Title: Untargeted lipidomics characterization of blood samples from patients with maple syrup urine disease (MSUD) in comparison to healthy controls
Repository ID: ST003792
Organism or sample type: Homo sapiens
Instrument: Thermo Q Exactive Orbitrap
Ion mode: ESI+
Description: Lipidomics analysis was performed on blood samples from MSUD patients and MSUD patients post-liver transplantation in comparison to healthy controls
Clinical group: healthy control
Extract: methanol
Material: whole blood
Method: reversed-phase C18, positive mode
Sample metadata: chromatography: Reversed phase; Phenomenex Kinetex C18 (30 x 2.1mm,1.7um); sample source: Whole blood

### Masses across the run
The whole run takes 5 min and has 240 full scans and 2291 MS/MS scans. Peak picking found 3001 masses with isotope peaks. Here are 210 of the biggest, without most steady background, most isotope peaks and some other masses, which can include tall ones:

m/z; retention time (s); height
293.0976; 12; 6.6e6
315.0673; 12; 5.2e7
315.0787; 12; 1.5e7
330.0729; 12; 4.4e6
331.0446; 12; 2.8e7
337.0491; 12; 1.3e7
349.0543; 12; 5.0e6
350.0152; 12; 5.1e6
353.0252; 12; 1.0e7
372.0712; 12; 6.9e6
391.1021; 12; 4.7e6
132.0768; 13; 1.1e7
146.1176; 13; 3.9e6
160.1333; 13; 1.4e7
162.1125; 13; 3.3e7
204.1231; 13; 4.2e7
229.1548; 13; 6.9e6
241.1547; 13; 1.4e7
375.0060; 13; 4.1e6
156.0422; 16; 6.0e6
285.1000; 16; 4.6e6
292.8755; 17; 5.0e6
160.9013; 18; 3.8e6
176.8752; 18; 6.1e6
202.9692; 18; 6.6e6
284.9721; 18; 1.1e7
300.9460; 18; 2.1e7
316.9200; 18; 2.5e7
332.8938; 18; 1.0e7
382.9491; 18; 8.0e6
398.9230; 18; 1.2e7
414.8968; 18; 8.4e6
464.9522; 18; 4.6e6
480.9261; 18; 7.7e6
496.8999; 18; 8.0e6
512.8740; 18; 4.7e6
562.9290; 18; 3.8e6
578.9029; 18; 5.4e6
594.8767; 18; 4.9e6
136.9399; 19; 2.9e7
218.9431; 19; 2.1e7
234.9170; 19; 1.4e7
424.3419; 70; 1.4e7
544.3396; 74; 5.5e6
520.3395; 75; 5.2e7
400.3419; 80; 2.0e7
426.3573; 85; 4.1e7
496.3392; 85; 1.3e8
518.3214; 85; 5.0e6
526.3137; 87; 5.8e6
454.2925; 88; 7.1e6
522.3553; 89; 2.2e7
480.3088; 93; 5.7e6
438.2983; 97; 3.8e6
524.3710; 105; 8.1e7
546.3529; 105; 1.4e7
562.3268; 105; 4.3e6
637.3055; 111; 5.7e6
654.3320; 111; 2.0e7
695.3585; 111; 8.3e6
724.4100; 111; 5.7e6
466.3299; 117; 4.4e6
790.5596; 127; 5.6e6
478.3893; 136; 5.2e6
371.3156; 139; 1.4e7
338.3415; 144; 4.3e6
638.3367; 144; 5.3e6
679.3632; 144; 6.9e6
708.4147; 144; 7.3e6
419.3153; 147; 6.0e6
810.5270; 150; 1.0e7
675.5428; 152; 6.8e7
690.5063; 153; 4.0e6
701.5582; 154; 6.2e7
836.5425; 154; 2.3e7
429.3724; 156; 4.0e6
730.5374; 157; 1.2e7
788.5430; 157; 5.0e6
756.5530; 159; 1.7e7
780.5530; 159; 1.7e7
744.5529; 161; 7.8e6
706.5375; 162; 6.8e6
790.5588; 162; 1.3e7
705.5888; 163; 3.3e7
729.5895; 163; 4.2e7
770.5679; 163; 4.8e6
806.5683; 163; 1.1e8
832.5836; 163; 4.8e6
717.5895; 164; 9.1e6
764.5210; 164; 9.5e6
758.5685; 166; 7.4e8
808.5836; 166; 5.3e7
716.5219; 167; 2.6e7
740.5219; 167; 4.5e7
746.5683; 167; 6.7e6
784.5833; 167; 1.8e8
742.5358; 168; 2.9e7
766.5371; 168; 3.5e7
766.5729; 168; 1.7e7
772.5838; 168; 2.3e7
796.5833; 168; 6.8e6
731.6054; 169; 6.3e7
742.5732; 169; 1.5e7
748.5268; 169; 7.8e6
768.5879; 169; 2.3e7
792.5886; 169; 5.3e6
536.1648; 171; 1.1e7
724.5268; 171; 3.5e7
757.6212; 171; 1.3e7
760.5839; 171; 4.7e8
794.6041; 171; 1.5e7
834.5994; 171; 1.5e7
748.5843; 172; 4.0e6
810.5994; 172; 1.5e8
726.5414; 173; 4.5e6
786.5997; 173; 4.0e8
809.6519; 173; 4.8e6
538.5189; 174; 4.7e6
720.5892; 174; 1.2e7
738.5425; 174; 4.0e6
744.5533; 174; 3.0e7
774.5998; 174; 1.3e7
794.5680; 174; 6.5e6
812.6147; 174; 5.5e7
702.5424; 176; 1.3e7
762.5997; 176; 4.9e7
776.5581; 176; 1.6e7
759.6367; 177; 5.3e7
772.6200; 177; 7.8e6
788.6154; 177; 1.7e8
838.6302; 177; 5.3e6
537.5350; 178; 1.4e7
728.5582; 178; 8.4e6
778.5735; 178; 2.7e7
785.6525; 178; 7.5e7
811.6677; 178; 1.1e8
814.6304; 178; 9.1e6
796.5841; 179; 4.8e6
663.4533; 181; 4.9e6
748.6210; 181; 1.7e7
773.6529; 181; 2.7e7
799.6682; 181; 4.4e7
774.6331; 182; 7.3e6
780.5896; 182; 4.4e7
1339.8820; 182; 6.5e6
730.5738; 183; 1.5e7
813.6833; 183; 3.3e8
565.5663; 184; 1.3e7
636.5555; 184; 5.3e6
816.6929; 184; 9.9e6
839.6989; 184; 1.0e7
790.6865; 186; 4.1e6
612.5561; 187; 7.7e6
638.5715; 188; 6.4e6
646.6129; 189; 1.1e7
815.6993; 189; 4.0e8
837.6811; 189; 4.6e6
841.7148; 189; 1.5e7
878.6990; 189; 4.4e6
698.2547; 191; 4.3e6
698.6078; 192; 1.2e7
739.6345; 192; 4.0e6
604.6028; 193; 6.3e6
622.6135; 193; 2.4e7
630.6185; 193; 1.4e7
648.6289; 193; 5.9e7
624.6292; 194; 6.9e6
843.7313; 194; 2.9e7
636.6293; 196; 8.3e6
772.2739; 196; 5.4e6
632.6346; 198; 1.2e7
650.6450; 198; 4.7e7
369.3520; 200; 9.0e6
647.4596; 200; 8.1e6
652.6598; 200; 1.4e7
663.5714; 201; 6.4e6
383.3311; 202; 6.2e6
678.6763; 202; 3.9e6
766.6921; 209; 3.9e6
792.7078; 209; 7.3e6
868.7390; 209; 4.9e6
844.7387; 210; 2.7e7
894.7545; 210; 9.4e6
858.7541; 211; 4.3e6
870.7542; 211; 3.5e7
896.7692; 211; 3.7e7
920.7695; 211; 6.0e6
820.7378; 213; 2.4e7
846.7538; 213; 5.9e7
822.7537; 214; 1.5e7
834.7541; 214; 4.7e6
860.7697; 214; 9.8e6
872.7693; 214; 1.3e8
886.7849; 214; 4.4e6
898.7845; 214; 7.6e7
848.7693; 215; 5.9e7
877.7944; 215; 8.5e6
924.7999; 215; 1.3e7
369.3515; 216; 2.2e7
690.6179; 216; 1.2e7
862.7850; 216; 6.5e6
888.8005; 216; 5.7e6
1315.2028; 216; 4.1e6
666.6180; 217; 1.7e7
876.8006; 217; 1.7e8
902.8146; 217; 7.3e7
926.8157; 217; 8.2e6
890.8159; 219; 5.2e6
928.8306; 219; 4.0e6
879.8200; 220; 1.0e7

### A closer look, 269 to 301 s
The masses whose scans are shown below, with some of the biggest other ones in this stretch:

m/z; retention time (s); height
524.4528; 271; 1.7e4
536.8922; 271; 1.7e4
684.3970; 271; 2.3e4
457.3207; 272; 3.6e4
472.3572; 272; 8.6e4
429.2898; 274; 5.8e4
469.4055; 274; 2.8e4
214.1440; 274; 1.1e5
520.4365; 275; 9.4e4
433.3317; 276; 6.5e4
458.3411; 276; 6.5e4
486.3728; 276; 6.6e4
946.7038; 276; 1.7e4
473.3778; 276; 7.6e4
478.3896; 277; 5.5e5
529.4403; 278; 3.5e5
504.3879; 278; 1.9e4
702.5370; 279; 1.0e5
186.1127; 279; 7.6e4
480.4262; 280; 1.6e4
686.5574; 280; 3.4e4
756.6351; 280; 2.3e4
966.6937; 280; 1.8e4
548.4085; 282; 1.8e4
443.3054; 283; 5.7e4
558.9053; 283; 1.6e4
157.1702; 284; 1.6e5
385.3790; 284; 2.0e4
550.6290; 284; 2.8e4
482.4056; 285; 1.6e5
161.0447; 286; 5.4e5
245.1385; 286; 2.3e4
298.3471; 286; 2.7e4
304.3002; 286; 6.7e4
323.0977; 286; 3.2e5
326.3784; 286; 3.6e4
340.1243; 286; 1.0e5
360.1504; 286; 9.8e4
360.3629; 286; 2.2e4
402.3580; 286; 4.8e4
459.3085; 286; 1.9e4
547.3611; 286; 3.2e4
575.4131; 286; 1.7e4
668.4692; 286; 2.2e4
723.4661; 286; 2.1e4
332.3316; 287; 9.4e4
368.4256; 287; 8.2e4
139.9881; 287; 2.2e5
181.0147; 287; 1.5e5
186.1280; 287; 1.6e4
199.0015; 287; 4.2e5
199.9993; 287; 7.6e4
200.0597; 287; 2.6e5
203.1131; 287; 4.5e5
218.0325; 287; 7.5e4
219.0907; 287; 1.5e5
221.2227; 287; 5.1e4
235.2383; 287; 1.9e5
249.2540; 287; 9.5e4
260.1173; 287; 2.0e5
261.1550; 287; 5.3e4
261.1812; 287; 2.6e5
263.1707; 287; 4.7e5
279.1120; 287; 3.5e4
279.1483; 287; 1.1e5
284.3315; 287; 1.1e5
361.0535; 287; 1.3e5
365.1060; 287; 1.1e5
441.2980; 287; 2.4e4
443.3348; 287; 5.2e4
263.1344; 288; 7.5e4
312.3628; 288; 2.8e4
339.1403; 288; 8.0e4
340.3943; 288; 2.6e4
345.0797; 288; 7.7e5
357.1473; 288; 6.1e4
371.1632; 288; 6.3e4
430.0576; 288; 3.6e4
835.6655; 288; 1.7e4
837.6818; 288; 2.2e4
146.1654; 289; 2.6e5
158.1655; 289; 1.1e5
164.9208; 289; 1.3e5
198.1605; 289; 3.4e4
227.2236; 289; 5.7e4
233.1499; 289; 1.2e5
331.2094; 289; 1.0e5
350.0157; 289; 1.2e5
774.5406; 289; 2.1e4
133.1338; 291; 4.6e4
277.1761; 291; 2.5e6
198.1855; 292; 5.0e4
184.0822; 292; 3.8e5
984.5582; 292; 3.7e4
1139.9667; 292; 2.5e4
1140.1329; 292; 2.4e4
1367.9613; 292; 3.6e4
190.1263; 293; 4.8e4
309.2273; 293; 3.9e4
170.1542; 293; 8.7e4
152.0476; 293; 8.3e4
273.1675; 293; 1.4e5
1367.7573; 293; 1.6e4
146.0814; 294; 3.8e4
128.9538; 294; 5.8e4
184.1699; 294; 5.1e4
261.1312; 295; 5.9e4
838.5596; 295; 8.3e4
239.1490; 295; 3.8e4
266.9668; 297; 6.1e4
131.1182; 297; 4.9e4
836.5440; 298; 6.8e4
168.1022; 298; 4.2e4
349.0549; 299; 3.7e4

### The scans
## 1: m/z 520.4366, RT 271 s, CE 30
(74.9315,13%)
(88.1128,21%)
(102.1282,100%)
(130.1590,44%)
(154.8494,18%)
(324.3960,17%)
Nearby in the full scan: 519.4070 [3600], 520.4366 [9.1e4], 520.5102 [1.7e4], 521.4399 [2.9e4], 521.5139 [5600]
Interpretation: No annotation.

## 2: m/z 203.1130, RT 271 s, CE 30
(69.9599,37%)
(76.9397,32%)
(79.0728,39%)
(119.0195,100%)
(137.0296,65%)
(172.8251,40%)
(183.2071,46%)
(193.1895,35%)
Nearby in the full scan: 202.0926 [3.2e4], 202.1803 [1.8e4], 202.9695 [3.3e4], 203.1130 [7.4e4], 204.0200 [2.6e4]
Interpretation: Probably not a sample metabolite as such: magnesium adduct ion, MgC8H19O4+. This scan alone may not settle the call. (p = 0.78) The spectrum may be mixed.

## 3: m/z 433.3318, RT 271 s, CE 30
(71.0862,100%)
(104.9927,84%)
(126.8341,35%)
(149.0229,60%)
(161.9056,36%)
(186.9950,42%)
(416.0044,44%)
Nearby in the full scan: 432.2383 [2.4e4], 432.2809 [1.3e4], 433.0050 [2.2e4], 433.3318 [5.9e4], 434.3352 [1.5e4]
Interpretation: Ion formula probably C27H45O4+. This scan alone may not settle the call. Much of the strong signal is not assigned to this ion.

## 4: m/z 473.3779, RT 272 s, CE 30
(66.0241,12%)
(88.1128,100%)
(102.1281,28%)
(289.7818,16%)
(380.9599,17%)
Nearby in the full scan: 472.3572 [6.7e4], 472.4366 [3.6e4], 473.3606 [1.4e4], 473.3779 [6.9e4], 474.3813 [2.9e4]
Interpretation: No annotation.

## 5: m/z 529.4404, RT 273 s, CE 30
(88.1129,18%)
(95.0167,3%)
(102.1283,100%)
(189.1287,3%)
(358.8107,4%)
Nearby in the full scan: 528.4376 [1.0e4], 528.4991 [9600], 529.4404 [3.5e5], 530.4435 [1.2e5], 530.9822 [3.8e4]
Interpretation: Ranked ion formulas (unconfirmed): C30H61N2O3S+, score 0.21.

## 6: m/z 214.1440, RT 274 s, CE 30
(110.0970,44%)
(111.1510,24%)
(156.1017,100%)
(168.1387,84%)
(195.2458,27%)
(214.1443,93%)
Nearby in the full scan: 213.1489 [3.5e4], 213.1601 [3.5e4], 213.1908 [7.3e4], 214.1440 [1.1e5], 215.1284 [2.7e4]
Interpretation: Ion C11H20NO3+, likely [M+H]+ of C11H19NO3; structure open.

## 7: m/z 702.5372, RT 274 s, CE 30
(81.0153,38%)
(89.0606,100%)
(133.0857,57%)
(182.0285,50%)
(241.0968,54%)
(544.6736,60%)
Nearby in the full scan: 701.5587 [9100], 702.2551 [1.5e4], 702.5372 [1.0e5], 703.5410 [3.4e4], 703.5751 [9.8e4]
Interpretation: Ion formula probably C46H73NO2P+. This scan alone may not settle the call. Much of the strong signal is not assigned to this ion.

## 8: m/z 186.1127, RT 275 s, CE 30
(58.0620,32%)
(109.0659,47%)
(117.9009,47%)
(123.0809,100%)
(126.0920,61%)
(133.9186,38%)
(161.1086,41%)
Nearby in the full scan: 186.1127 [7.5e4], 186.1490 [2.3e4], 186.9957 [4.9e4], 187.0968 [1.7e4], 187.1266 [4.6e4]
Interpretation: Ion formula probably C9H16NO3+. (p = 0.75).
Peaks:
  109.0659: C7H9O+ (loss of C2H7NO2)
  123.0809: C8H11O+ (loss of CH5NO2)
  126.0920: C7H12NO+ (loss of C2H4O2)

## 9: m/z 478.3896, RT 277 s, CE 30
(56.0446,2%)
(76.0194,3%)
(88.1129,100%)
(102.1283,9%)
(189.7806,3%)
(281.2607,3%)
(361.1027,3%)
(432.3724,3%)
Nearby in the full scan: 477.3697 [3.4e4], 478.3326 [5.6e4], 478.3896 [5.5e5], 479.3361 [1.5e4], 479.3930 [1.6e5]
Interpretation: Ion formula C29H52NO4+; adduct and structure open. This scan alone may not settle the call. (p = 0.95).
Peaks:
  88.1129: C5H14N+
  102.1283: C6H16N+

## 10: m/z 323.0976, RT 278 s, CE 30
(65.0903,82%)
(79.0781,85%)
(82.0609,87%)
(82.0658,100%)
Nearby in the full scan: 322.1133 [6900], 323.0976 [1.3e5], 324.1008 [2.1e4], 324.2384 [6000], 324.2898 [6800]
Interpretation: Ion formula probably C12H19O10+. This scan alone may not settle the call. Much of the strong signal is not assigned to this ion.

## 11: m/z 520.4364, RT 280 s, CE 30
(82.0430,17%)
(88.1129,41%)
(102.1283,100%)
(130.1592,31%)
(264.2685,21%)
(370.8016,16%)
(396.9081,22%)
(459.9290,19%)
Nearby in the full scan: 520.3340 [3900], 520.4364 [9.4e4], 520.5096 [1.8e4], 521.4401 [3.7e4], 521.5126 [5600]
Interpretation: Ranked ion formulas (unconfirmed): C32H58NO4+, score 0.72. If C32H58NO4+: assigned ions: 130.1592 C8H20N+, 102.1283 C6H16N+, 88.1129 C5H14N+.

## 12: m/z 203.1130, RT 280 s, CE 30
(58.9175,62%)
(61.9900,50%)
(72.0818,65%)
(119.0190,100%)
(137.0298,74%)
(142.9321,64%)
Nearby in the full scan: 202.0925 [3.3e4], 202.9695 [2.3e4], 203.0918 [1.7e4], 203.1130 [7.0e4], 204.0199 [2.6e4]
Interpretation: Probably not a sample metabolite as such: magnesium adduct ion, MgC8H19O4+. This scan alone may not settle the call. (p = 0.78)

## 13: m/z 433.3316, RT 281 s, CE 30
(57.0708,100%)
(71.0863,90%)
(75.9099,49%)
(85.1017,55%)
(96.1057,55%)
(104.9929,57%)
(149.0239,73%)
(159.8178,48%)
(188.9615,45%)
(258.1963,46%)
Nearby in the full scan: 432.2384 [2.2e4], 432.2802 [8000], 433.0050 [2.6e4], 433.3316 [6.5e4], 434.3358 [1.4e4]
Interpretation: Ion formula C27H45O4+; adduct and structure open.

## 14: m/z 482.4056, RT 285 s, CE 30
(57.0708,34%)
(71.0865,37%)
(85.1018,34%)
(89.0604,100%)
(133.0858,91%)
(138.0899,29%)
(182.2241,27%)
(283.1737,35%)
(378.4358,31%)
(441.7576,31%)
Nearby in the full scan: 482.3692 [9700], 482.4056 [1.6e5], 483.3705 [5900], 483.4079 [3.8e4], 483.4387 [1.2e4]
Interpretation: Ion C25H56NO7+, likely [M+NH4]+ of C25H52O7; structure open. (p = 0.92). Class: Organooxygen compounds. This scan alone may not settle the call.
Peaks:
  57.0708: C4H9+
  71.0865: C5H11+
  85.1018: C6H13+

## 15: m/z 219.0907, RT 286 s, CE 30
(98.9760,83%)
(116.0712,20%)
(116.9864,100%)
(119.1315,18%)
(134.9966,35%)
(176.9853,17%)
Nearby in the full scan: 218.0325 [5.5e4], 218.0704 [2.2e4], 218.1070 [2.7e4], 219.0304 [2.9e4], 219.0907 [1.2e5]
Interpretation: Probably not a sample metabolite as such: calcium adduct ion, CaC8H19O4+. This scan alone may not settle the call. (p = 0.90) The spectrum may be mixed.

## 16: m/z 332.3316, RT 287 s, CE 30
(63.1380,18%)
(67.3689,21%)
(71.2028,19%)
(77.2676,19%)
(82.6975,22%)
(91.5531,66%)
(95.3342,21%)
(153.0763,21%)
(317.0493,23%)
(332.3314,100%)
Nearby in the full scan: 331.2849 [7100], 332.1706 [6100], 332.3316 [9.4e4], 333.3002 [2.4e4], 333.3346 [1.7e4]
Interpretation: Ion formula C23H42N+; adduct and structure open. This scan alone may not settle the call. Much of the strong signal is not assigned to this ion.

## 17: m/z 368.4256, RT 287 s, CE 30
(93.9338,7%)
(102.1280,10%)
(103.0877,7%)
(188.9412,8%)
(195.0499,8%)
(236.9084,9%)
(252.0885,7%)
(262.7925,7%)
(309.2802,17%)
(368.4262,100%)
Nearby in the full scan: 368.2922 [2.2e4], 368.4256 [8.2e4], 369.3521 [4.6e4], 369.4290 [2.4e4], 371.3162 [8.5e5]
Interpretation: Ion formula probably C25H54N+. This scan alone may not settle the call.

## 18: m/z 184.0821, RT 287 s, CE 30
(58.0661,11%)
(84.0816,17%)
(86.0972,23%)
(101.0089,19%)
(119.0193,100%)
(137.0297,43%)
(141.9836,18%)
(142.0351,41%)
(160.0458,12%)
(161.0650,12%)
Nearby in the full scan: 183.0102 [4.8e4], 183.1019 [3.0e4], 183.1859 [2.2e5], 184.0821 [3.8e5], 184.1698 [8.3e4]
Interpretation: Mass differences fit C3H6 to 142.0351.

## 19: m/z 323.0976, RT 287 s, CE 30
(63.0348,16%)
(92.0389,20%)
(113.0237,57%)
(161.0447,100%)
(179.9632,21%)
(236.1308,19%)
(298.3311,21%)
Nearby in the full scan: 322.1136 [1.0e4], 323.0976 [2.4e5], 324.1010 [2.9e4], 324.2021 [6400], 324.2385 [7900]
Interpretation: Ion formula probably C12H19O10+. This scan alone may not settle the call. (p = 0.89).
Peaks:
  113.0237: C5H5O3+
  161.0447: C6H9O5+

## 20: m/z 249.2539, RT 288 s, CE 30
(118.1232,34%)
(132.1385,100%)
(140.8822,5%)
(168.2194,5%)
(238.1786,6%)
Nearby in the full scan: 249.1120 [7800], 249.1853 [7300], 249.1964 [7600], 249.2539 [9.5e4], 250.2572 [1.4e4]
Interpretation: No confident match or formula.

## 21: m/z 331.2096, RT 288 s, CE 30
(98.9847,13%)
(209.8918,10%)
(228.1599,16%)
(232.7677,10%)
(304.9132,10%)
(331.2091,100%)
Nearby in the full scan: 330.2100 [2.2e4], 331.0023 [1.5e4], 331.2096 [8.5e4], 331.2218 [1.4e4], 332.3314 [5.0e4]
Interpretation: Ion formula probably C15H32NaO6+. This ion alone may not settle the call.

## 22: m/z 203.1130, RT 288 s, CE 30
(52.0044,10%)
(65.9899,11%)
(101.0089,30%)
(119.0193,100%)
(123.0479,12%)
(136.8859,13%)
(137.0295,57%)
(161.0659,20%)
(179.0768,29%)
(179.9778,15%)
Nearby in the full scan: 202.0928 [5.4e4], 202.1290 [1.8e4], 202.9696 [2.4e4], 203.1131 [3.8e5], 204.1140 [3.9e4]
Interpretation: Probably not a sample metabolite as such: magnesium adduct ion, MgC8H19O4+. (p = 0.80)

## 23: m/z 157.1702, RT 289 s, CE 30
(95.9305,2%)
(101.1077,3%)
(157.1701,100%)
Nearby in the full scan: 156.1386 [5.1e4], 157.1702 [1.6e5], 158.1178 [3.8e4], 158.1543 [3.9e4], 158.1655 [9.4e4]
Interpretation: Ion formula probably C9H21N2+. This scan alone may not settle the call. (p = 0.90).
Peaks:
  101.1077: C5H13N2+ (loss of C4H8)
  157.1701: C9H21N2+ (precursor)

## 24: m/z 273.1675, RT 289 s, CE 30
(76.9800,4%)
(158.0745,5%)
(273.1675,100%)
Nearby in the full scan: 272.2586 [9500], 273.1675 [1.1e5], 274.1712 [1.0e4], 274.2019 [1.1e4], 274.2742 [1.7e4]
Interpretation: Ion formula probably C12H26NaO5+. This ion alone may not settle the call.

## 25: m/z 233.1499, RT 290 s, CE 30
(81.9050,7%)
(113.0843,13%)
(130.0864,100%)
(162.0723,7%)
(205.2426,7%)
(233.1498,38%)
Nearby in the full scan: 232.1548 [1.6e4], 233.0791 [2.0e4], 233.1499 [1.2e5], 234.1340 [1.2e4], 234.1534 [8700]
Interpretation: Ion formula probably C10H21N2O4+. (p = 0.51).
Peaks:
  130.0864: C6H12NO2+
  233.1498: C10H21N2O4+ (precursor)
Candidates for C10H20N2O4 [M+H]+, with the chance of each:
  Ethylenediamine-N,N'-di-a-butyric acid, CCC(NCCNC(CC)C(=O)O)C(=O)O, p=0.12
  something else, p=0.88

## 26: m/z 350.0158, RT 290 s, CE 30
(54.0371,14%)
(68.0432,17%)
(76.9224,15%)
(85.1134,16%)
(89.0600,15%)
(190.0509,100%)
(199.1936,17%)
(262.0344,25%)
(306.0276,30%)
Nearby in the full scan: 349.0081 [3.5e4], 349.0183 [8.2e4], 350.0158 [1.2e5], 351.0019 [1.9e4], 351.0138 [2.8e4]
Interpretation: Mass differences fit CO2 to 306.0276.

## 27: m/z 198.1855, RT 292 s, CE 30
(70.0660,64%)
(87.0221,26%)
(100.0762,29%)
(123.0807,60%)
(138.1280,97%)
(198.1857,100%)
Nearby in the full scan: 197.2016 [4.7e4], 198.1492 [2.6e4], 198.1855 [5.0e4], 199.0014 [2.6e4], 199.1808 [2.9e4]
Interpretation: Ion formula probably C12H24NO+. (p = 0.65) The spectrum may be mixed.
Peaks:
  70.0660: C4H8N+
  100.0762: C5H10NO+ (loss of C7H14)
  138.1280: C9H16N+ (loss of C3H8O)
  198.1857: C12H24NO+ (precursor)

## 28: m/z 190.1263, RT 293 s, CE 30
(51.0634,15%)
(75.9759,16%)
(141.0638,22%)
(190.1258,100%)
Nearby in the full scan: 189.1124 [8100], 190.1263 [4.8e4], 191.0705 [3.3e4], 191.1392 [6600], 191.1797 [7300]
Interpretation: Ion formula probably C9H20NOS+.

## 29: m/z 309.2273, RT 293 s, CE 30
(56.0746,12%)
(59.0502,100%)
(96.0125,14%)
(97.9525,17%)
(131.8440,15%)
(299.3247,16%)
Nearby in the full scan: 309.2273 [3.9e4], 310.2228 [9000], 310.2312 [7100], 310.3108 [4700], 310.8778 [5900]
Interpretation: Likely PPG (5), CC(O)COC(C)COC(C)COC(C)COC(C)CO (C15H32O6, [M+H]+). (p = 0.72).
Peaks:
  59.0502: C3H7O+
Candidates for C15H32O6 [M+H]+, with the chance of each:
  PPG (5), CC(O)COC(C)COC(C)COC(C)COC(C)CO, p=0.72
  something else, p=0.28

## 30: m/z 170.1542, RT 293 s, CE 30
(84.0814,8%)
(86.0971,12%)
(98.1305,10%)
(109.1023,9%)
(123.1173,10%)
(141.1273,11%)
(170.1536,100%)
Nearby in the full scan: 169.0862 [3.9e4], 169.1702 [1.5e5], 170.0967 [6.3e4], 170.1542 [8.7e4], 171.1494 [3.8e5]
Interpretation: Ion formula probably C10H20NO+. (p = 0.71) The spectrum may be mixed.
Peaks:
  84.0814: C5H10N+ (loss of C5H10O)
  86.0971: C5H12N+ (loss of C5H8O)
  109.1023: C8H13+ (loss of C2H7NO)
  123.1173: C9H15+ (loss of CH5NO)
  141.1273: C9H17O+ (loss of CH3N)
  170.1536: C10H20NO+ (precursor)
Candidates for C10H19NO [M+H]+, with the chance of each:
  1-aminodec-9-en-3-one, C=CCCCCCC(=O)CCN, p=0.39
  something else, p=0.61

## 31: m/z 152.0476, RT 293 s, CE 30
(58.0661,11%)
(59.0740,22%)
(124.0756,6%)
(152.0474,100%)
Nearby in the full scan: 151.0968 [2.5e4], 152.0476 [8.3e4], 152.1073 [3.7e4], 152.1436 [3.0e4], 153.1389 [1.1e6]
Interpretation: Ion formula probably C6H11KNO+. This ion alone may not settle the call. (p = 0.82) The spectrum may be mixed.
Peaks:
  58.0661: C3H8N+ (loss of C3H3KO)
  152.0474: C6H11KNO+ (precursor)

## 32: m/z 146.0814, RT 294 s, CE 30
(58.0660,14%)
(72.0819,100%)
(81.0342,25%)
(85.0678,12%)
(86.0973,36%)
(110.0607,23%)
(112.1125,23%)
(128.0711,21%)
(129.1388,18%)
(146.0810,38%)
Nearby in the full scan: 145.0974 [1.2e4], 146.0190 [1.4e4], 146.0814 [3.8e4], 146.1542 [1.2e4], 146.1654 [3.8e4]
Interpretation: Ion C6H12NO3+, likely [M+H]+ of C6H11NO3; structure open. (p = 0.82) The spectrum may be mixed.
Peaks:
  58.0660: C3H8N+ (loss of C3H4O3)
  72.0819: C4H10N+ (loss of C2H2O3)
  81.0342: C5H5O+
  110.0607: C6H8NO+ (loss of 2 H2O)
  128.0711: C6H10NO2+ (loss of H2O)
  146.0810: C6H12NO3+ (precursor)

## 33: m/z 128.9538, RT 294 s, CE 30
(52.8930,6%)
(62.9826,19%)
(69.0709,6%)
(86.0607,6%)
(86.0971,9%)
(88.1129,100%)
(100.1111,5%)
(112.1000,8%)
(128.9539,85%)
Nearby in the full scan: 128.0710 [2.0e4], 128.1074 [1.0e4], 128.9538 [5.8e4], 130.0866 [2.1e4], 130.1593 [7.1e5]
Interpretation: Unassigned.

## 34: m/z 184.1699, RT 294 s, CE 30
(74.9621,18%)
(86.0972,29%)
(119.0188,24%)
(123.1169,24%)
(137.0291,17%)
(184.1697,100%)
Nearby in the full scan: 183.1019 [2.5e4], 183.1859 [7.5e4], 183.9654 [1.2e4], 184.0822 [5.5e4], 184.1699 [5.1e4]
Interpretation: Ion formula probably C11H22NO+. The spectrum may be mixed.

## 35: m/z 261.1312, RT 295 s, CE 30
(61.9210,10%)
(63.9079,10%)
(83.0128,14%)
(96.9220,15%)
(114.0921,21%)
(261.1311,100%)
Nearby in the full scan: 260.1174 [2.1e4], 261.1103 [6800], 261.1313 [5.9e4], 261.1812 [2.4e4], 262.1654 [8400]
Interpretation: Ion formula C10H22NaO6+; adduct and structure open. This ion alone may not settle the call.

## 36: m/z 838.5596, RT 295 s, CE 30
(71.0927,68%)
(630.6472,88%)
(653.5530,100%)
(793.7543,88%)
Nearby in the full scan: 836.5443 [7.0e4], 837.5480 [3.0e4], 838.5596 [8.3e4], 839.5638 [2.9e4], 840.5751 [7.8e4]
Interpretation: Ion formula probably C46H81NO10P+. Much of the strong signal is not assigned to this ion.

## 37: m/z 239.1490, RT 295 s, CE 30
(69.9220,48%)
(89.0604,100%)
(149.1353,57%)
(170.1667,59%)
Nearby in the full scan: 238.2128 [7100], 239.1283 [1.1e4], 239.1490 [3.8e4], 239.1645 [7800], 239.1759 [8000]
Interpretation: Tentatively pentaethylene glycol, OCCOCCOCCOCCOCCO (C10H22O6, [M+H]+). Much of the strong signal is not assigned to this ion. The spectrum may be mixed.

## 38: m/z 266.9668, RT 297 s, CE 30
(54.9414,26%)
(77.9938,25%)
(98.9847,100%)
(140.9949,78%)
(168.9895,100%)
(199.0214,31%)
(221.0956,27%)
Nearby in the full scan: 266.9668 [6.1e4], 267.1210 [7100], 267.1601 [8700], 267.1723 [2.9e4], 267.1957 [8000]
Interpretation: Ion formula C3H9O10P2+; adduct and structure open. This scan alone may not settle the call. The spectrum may be mixed.

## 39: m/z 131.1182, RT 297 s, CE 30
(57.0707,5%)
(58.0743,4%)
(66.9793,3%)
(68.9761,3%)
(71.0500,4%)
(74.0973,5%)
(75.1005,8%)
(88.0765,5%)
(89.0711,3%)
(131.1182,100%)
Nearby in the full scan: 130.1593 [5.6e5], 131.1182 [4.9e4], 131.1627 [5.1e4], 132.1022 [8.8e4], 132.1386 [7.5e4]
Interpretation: Ion C6H15N2O+, likely [M+H]+ of C6H14N2O; structure open. (p = 0.84) The spectrum may be mixed.
Peaks:
  57.0707: C4H9+ (loss of C2H6N2O)
  71.0500: C4H7O+ (loss of C2H8N2)
  74.0973: C4H12N+ (loss of C2H3NO)
  88.0765: C4H10NO+ (loss of C2H5N)
  89.0711: C3H9N2O+ (loss of C3H6)
  131.1182: C6H15N2O+ (precursor)

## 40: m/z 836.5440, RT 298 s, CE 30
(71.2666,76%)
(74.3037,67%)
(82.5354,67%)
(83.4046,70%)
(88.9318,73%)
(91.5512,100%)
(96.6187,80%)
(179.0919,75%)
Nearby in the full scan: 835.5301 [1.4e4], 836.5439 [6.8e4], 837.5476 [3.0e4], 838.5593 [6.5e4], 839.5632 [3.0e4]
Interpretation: Ion formula probably C46H79NO10P+. This scan alone may not settle the call. Much of the strong signal is not assigned to this ion.

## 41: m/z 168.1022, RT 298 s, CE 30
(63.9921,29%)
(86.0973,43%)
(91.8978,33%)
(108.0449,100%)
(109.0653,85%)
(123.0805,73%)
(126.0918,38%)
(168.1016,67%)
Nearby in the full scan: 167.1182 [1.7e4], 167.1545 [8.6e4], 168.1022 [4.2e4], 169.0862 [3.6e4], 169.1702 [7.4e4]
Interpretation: Ion formula probably C9H14NO2+. (p = 0.78) The spectrum may be mixed.
Peaks:
  86.0973: C5H12N+ (loss of C4H2O2)
  108.0449: C6H6NO+ (loss of C3H8O)
  109.0653: C7H9O+ (loss of C2H5NO)
  123.0805: C8H11O+ (loss of CH3NO)
  126.0918: C7H12NO+ (loss of C2H2O)
  168.1016: C9H14NO2+ (precursor)
Candidates for C9H13NO2 [M+H]+, with the chance of each:
  Azaspirodecanedione, O=C1CC2(CCCC2)CC(=O)N1, p=0.15
  something else, p=0.85

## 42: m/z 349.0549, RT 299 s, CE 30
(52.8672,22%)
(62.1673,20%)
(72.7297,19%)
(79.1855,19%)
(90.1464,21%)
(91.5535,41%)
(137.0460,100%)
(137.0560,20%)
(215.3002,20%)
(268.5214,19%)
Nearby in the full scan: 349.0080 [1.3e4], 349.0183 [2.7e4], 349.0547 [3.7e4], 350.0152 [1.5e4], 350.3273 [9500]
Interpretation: Ion formula probably C10H14N4O8P+. This scan alone may not settle the call. Much of the strong signal is not assigned to this ion. The spectrum may be mixed.

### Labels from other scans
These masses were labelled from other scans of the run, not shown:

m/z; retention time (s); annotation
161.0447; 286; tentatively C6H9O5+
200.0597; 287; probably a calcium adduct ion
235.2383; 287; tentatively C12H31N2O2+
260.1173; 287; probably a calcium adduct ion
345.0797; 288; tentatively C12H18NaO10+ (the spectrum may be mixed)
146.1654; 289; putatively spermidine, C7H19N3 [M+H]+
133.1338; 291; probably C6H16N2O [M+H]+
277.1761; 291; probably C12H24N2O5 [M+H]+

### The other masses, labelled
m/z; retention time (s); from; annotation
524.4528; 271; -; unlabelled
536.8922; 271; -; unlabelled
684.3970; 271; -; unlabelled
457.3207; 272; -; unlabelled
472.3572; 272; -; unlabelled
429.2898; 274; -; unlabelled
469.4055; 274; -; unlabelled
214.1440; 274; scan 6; probably C11H19NO3 [M+H]+
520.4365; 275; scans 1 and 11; unlabelled
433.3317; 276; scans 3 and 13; tentatively C27H45O4+ (the spectrum may be mixed)
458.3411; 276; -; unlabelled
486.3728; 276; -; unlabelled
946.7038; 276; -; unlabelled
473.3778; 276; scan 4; unlabelled
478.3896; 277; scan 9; probably C29H52NO4+
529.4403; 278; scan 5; unlabelled
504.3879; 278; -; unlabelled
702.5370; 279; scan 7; tentatively C46H73NO2P+ (the spectrum may be mixed)
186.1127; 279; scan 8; tentatively C9H16NO3+
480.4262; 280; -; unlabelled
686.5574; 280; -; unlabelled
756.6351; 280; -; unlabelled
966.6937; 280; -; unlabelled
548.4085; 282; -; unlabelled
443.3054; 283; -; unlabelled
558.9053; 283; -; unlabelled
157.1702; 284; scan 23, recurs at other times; tentatively C9H21N2+ (perhaps background, or a peak's tail)
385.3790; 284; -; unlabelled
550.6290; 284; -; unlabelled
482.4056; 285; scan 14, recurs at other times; probably C25H52O7 [M+NH4]+ (perhaps background, or a peak's tail)
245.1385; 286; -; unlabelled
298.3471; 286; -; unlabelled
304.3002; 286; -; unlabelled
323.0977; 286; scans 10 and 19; tentatively C12H19O10+ (the spectrum may be mixed), which with 340.1243 and 361.0535 fits [M+H]+ of C12H18O10
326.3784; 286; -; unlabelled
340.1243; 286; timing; probably [M+NH4]+ of the molecule that gives 323.0977 (tentatively C12H18O10)
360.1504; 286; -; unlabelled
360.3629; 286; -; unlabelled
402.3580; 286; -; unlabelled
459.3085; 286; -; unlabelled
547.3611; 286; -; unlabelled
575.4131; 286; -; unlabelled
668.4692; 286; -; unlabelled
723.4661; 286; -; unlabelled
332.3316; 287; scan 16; probably C23H42N+ (the spectrum may be mixed)
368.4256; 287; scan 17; tentatively C25H54N+
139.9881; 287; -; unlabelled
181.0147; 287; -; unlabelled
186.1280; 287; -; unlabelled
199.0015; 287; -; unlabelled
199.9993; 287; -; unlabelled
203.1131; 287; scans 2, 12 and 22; probably a magnesium adduct ion
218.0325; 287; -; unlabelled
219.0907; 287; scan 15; probably a calcium adduct ion
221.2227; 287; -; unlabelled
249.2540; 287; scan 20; unlabelled
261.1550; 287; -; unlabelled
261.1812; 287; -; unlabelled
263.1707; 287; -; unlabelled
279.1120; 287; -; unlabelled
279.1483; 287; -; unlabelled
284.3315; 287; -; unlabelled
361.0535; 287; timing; probably [M+K]+ of the molecule that gives 323.0977 (tentatively C12H18O10)
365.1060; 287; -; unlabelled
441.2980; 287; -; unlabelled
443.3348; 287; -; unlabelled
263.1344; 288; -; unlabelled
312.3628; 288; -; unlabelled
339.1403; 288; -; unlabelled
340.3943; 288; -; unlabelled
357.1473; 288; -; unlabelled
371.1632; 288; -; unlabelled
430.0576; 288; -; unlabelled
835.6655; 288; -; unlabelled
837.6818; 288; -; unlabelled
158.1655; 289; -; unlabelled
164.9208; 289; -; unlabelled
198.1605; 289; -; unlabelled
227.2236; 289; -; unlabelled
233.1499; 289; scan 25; tentatively C10H21N2O4+
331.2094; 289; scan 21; tentatively C15H32NaO6+
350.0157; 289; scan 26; unlabelled
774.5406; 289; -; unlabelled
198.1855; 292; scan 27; tentatively C12H24NO+ (the spectrum may be mixed)
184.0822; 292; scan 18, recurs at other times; unlabelled (perhaps background, or a peak's tail)
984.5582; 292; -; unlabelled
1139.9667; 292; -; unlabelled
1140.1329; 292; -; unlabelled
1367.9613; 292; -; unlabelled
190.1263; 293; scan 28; tentatively C9H20NOS+
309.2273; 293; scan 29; likely PPG (5), C15H32O6 [M+H]+, usually a lab contaminant
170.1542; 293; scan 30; tentatively C10H20NO+ (the spectrum may be mixed)
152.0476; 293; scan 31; tentatively C6H11KNO+ (the spectrum may be mixed)
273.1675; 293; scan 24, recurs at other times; tentatively C12H26NaO5+ (perhaps background, or a peak's tail)
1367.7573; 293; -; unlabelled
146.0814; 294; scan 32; probably C6H11NO3 [M+H]+ (the spectrum may be mixed)
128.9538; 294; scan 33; unlabelled
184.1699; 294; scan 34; tentatively C11H22NO+ (the spectrum may be mixed)
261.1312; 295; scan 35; probably C10H22NaO6+
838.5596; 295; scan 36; tentatively C46H81NO10P+ (the spectrum may be mixed)
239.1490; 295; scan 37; tentatively pentaethylene glycol, C10H22O6 [M+H]+ (the spectrum may be mixed), usually a lab contaminant
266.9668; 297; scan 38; probably C3H9O10P2+ (the spectrum may be mixed)
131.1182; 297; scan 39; probably C6H14N2O [M+H]+ (the spectrum may be mixed)
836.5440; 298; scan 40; tentatively C46H79NO10P+ (the spectrum may be mixed)
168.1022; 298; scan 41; tentatively C9H14NO2+ (the spectrum may be mixed)
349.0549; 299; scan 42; tentatively C10H14N4O8P+ (the spectrum may be mixed)

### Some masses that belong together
- At 286 s, 3 masses probably come from one molecule, C12H18O10: 323.0977 [M+H]+, 340.1243 [M+NH4]+ and 361.0535 [M+K]+.